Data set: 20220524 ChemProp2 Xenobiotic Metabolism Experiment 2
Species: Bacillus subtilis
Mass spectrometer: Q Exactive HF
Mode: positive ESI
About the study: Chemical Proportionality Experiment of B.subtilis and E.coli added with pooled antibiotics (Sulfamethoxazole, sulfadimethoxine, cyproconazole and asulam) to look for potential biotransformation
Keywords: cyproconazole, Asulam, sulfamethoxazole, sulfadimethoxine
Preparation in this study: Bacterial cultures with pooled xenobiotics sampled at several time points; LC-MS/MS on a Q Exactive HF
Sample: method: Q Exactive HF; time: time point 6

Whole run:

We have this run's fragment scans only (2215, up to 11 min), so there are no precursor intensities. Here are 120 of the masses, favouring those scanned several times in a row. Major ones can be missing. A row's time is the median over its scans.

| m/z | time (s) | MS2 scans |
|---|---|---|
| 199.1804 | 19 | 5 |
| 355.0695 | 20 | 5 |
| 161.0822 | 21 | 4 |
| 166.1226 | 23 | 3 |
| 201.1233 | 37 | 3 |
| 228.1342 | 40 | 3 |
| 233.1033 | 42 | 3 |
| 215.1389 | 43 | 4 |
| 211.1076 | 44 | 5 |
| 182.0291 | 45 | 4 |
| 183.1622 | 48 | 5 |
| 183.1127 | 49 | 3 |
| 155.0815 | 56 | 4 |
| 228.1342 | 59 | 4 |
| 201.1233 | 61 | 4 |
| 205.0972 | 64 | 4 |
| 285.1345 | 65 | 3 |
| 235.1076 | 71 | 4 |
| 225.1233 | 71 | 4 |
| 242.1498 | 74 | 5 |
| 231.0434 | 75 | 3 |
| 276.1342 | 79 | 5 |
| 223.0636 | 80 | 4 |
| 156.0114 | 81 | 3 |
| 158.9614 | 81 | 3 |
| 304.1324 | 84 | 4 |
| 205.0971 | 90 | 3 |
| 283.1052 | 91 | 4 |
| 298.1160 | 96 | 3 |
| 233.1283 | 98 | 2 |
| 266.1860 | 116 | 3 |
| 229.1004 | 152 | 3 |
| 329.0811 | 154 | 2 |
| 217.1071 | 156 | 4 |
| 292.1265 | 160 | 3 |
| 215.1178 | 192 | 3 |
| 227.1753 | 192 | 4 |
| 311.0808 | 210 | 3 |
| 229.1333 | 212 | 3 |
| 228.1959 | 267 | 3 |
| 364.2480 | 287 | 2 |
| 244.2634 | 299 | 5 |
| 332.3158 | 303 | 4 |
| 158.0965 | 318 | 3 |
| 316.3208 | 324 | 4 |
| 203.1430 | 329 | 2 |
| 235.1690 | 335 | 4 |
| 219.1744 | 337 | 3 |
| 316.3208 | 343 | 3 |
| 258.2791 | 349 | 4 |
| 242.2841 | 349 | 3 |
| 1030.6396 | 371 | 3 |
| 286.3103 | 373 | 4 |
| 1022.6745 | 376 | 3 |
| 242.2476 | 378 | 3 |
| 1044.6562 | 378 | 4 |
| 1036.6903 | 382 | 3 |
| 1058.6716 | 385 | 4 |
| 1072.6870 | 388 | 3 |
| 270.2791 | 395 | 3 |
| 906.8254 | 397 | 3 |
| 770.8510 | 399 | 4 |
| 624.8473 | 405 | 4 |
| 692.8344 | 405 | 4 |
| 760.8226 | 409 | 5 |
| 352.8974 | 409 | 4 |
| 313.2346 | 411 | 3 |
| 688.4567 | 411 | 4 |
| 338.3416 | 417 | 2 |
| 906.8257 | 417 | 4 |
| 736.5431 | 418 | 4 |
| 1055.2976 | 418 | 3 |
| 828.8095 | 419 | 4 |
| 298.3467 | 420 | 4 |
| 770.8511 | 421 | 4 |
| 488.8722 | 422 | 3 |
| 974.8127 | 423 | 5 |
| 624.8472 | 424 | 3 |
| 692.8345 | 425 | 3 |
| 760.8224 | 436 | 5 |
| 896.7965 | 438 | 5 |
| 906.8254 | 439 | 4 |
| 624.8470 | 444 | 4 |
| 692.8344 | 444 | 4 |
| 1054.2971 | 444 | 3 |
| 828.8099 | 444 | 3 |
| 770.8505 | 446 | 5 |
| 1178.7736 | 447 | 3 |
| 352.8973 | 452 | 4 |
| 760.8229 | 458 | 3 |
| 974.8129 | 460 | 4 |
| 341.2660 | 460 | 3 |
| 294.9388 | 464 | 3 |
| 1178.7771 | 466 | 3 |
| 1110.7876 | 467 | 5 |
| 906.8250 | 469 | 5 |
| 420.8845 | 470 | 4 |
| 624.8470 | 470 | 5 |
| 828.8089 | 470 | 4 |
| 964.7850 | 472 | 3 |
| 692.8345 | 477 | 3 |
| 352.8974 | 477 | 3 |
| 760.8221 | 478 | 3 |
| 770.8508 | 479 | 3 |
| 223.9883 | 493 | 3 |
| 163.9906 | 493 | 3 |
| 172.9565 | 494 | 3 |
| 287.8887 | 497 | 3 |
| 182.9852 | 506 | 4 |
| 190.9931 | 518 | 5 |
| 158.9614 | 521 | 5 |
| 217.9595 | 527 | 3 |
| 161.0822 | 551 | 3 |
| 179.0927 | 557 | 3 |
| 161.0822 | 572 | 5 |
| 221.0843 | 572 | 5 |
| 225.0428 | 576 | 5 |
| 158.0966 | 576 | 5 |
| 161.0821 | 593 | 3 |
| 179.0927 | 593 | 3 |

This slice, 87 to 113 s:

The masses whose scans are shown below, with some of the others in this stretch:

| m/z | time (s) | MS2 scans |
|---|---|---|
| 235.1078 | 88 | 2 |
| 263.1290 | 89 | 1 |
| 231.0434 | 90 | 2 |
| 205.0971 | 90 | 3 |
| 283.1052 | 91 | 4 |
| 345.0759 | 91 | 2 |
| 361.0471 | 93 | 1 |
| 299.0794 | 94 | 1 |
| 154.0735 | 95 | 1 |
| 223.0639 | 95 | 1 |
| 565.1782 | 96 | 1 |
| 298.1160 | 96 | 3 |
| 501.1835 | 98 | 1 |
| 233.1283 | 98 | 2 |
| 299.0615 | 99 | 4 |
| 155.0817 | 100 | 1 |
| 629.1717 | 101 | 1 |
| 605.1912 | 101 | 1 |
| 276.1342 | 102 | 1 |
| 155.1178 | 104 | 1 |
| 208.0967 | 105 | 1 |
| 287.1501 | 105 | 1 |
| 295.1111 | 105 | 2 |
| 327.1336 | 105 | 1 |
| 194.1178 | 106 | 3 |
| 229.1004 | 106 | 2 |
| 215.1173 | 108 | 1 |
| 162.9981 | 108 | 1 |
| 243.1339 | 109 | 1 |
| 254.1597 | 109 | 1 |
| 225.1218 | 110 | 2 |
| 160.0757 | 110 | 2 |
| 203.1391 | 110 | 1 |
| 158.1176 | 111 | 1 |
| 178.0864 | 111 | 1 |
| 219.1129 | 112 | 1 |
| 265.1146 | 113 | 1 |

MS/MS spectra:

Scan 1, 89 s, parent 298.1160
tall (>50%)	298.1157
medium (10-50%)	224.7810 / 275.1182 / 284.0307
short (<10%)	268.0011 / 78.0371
Composition C14H17N3NaO3+; not identified further. Another ion of the same compound would help confirm this.

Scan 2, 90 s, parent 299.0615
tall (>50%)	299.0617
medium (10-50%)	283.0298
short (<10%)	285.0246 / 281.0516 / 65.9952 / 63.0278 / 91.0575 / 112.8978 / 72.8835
Likely metal adduct ion. This scan alone may not settle the call. (p = 0.73)

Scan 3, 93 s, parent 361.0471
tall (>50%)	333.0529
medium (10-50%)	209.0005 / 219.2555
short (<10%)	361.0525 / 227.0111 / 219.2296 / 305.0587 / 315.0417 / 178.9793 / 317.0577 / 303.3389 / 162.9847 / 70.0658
Mass differences fit CO to 333.0529. Formula candidates: C18H14ClO6+, score 0.40; C19H14KO5+, score 0.11.

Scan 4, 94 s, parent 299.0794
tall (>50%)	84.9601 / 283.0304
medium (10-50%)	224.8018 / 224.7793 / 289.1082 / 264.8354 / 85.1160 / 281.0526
Composition C14H16KN2O3+; not identified further. Another ion of the same compound would help confirm this.

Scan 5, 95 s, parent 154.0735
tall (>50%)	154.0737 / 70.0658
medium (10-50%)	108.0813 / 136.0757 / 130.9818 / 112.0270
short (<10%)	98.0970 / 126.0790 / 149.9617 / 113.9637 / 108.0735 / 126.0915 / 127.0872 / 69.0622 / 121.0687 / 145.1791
Mass differences fit C3H6 to 112.0270. Low-mass fragments fit 108.0813 C7H10N+.

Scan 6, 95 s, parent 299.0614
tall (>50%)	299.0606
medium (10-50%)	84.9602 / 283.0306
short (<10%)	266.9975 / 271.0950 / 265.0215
Likely metal adduct ion. This scan alone may not settle the call. (p = 0.73)

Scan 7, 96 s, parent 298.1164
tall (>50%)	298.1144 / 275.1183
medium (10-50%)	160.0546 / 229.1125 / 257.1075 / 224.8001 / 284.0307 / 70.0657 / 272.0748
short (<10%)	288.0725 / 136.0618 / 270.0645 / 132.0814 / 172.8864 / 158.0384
Low-mass fragments fit 136.0618 C5H6N5+, 132.0814 C9H10N+, 70.0657 C4H8N+.

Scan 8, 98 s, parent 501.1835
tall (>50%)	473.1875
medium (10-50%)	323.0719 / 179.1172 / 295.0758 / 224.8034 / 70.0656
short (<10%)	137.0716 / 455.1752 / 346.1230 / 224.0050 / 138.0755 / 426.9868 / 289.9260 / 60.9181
Low-mass fragments fit 137.0716 C7H9N2O+, 70.0656 C4H8N+.

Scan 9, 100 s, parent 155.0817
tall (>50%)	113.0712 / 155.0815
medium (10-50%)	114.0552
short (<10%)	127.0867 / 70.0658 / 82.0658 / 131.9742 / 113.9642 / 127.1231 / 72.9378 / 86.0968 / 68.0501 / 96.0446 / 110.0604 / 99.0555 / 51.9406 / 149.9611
C7H11N2O2+; most likely C7H10N2O2 as [M+H]+. No structure assigned. (p = 0.82).
Annotated peaks:
- 70.0658: C4H8N+ (loss of C3H3NO2)
- 82.0658: C5H8N+ (loss of C2H3NO2)
- 113.0712: C5H9N2O+ (loss of C2H2O)
- 114.0552: C5H8NO2+ (loss of C2H3N)
- 127.0867: C6H11N2O+ (loss of CO)
- 155.0815: C7H11N2O2+ (precursor)

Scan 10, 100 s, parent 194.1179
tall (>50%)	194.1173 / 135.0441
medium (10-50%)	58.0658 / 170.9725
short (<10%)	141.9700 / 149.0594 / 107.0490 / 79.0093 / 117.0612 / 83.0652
[M]+ of C11H16NO2; best candidate, uncertain: (4-carboxyphenyl)methyl-trimethylazanium, C[N+](C)(C)Cc1ccc(C(=O)O)cc1. (p = 0.55).
Annotated peaks:
- 58.0658: C3H8N+ (loss of C8H8O2)
- 107.0490: C7H7O+ (loss of C4H9NO)
- 135.0441: C8H7O2+ (loss of C3H9N)
- 149.0594: C9H9O2+ (loss of C2H7N)
- 194.1173: C11H16NO2+ (precursor)
Candidates for C11H16NO2 [M]+, with the chance of each:
- (4-carboxyphenyl)methyl-trimethylazanium, C[N+](C)(C)Cc1ccc(C(=O)O)cc1 0.55
- (3-carboxyphenyl)methyl-trimethylazanium, C[N+](C)(C)Cc1cccc(C(=O)O)c1 0.06
- none of these 0.39

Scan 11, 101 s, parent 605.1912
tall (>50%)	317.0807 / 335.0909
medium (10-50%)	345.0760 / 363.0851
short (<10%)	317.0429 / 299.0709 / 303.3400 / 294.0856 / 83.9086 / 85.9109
Formula candidates: C27H33N4O10S+, score 0.09.

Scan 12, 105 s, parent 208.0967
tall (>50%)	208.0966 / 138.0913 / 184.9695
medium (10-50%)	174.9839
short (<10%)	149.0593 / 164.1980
C11H14NO3+; most likely C11H13NO3 as [M+H]+. No structure assigned. This scan alone may not settle the call. (p = 0.73).
Annotated peaks:
- 138.0913: C8H12NO+ (loss of C3H2O2)
- 149.0593: C9H9O2+ (loss of C2H5NO)
- 208.0966: C11H14NO3+ (precursor)

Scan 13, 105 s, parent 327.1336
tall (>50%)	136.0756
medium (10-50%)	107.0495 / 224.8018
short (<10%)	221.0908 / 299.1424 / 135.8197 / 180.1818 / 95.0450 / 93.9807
Likely O=C1NC(Cc2ccc(O)cc2)C(=O)NC1Cc1ccc(O)cc1 or a close isomer (C18H18N2O4, [M+H]+). (p = 0.79). Class: Carboxylic acids and derivatives.
Annotated peaks:
- 107.0495: C7H7O+
- 136.0756: C8H10NO+ (loss of C10H9NO3)

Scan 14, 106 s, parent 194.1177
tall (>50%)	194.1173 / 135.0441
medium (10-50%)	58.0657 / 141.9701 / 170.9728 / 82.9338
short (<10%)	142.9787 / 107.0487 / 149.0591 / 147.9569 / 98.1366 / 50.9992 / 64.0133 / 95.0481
Composition C11H16NO2+; not identified further. This scan alone may not settle the call. (p = 0.98).
Annotated peaks:
- 58.0657: C3H8N+ (loss of C8H8O2)
- 107.0487: C7H7O+ (loss of C4H9NO)
- 135.0441: C8H7O2+ (loss of C3H9N)
- 149.0591: C9H9O2+ (loss of C2H7N)
- 194.1173: C11H16NO2+ (precursor)

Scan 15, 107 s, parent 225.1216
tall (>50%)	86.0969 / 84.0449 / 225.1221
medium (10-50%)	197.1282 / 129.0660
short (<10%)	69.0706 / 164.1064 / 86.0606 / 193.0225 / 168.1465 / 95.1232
Mass differences fit CO to 197.1282. Low-mass fragments fit 129.0660 C5H9N2O2+, 86.0969 C5H12N+, 86.0606 C4H8NO+, 84.0449 C4H6NO+.

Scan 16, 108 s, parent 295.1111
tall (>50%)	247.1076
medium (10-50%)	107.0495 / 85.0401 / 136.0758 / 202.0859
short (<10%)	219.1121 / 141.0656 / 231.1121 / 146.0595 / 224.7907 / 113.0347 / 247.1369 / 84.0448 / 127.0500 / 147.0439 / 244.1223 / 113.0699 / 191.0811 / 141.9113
Likely CSCCC1NC(=O)C(Cc2ccc(O)cc2)NC1=O or a close isomer (C14H18N2O3S, [M+H]+). (p = 0.76).
Annotated peaks:
- 85.0401: C3H5N2O+
- 107.0495: C7H7O+ (loss of C7H12N2O2S)
- 113.0347: C4H5N2O2+ (loss of C10H14OS)
- 136.0758: C8H10NO+ (loss of C6H9NO2S)
- 141.0656: C6H9N2O2+ (loss of C8H10OS)
- 146.0595: C9H8NO+ (loss of C5H11NO2S)
- 202.0859: C12H12NO2+ (loss of C2H7NOS)
- 219.1121: C12H15N2O2+ (loss of C2H4OS)
- 231.1121: C13H15N2O2+ (loss of CH4OS)
- 247.1076: C13H15N2O3+ (loss of CH4S)

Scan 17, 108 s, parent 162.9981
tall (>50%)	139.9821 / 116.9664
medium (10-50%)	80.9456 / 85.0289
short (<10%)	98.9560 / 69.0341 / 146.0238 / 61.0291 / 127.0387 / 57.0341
Likely inorganic or metal-containing ion. This scan alone may not settle the call. (p = 0.78)

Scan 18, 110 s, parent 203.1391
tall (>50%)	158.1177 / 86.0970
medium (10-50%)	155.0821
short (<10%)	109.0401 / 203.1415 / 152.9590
C9H19N2O3+; most likely C9H18N2O3 as [M+H]+. No structure assigned. (p = 0.88).
Annotated peaks:
- 86.0970: C5H12N+ (loss of C4H7NO3)
- 109.0401: C5H5N2O+
- 155.0821: C7H11N2O2+
- 158.1177: C8H16NO2+ (loss of CH3NO)
- 203.1415: C9H19N2O3+ (precursor)

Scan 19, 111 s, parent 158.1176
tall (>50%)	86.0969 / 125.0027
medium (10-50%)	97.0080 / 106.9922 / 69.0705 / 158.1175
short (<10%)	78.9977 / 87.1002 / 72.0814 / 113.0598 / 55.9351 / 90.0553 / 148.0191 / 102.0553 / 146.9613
Composition C8H16NO2+; not identified further. This scan alone may not settle the call.

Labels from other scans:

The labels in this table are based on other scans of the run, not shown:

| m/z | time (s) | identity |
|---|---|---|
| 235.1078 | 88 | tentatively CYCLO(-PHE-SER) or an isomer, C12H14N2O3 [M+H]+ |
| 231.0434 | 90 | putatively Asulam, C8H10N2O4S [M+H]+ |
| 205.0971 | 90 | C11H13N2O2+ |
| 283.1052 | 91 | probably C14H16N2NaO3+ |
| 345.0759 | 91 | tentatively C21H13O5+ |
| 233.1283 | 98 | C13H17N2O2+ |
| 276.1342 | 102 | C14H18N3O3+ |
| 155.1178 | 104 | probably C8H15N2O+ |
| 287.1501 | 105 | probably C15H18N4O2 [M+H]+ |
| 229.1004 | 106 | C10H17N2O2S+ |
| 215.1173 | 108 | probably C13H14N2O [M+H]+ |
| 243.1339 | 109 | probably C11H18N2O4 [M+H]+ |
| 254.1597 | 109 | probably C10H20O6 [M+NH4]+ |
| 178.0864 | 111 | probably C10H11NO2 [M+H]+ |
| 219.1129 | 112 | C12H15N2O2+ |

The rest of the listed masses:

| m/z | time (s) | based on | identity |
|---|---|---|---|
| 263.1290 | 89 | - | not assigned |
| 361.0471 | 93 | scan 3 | not assigned |
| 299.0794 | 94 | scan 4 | probably C14H16KN2O3+ |
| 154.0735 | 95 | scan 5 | not assigned |
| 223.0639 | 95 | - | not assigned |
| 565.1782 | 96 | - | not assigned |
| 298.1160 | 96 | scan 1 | probably C14H17N3NaO3+ |
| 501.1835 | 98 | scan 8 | not assigned |
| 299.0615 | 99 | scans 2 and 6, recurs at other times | probably a metal adduct ion (perhaps background, or a peak's tail) |
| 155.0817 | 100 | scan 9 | probably C7H10N2O2 [M+H]+ |
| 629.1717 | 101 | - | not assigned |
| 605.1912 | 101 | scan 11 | not assigned |
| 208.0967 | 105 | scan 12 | probably C11H13NO3 [M+H]+ |
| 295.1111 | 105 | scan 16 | likely CSCCC1NC(=O)C(Cc2ccc(O)cc2)NC1=O or an isomer, C14H18N2O3S [M+H]+ |
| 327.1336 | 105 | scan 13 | likely O=C1NC(Cc2ccc(O)cc2)C(=O)NC1Cc1ccc(O)cc1 or an isomer, C18H18N2O4 [M+H]+ |
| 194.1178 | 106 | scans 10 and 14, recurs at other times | tentatively (4-carboxyphenyl)methyl-trimethylazanium, C11H16NO2 [M]+, usually a lab contaminant (perhaps background, or a peak's tail) |
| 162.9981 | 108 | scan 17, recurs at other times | probably an inorganic or metal-containing ion (perhaps background, or a peak's tail) |
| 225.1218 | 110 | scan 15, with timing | probably [M+Na]+ of the molecule that gives 203.1391 (C9H18N2O3) |
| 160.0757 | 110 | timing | probably [M+H-H2O]+ of the molecule that gives 178.0864 (C10H11NO2) |
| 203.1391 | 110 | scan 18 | probably C9H18N2O3 [M+H]+ |
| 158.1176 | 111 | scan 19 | probably C8H16NO2+ |
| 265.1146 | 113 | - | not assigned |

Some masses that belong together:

- At 110 s, 2 masses probably come from one molecule, C9H18N2O3: 203.1391 [M+H]+ and 225.1218 [M+Na]+.
- At 111 s, 2 masses probably come from one molecule, C10H11NO2: 178.0864 [M+H]+ and 160.0757 [M+H-H2O]+.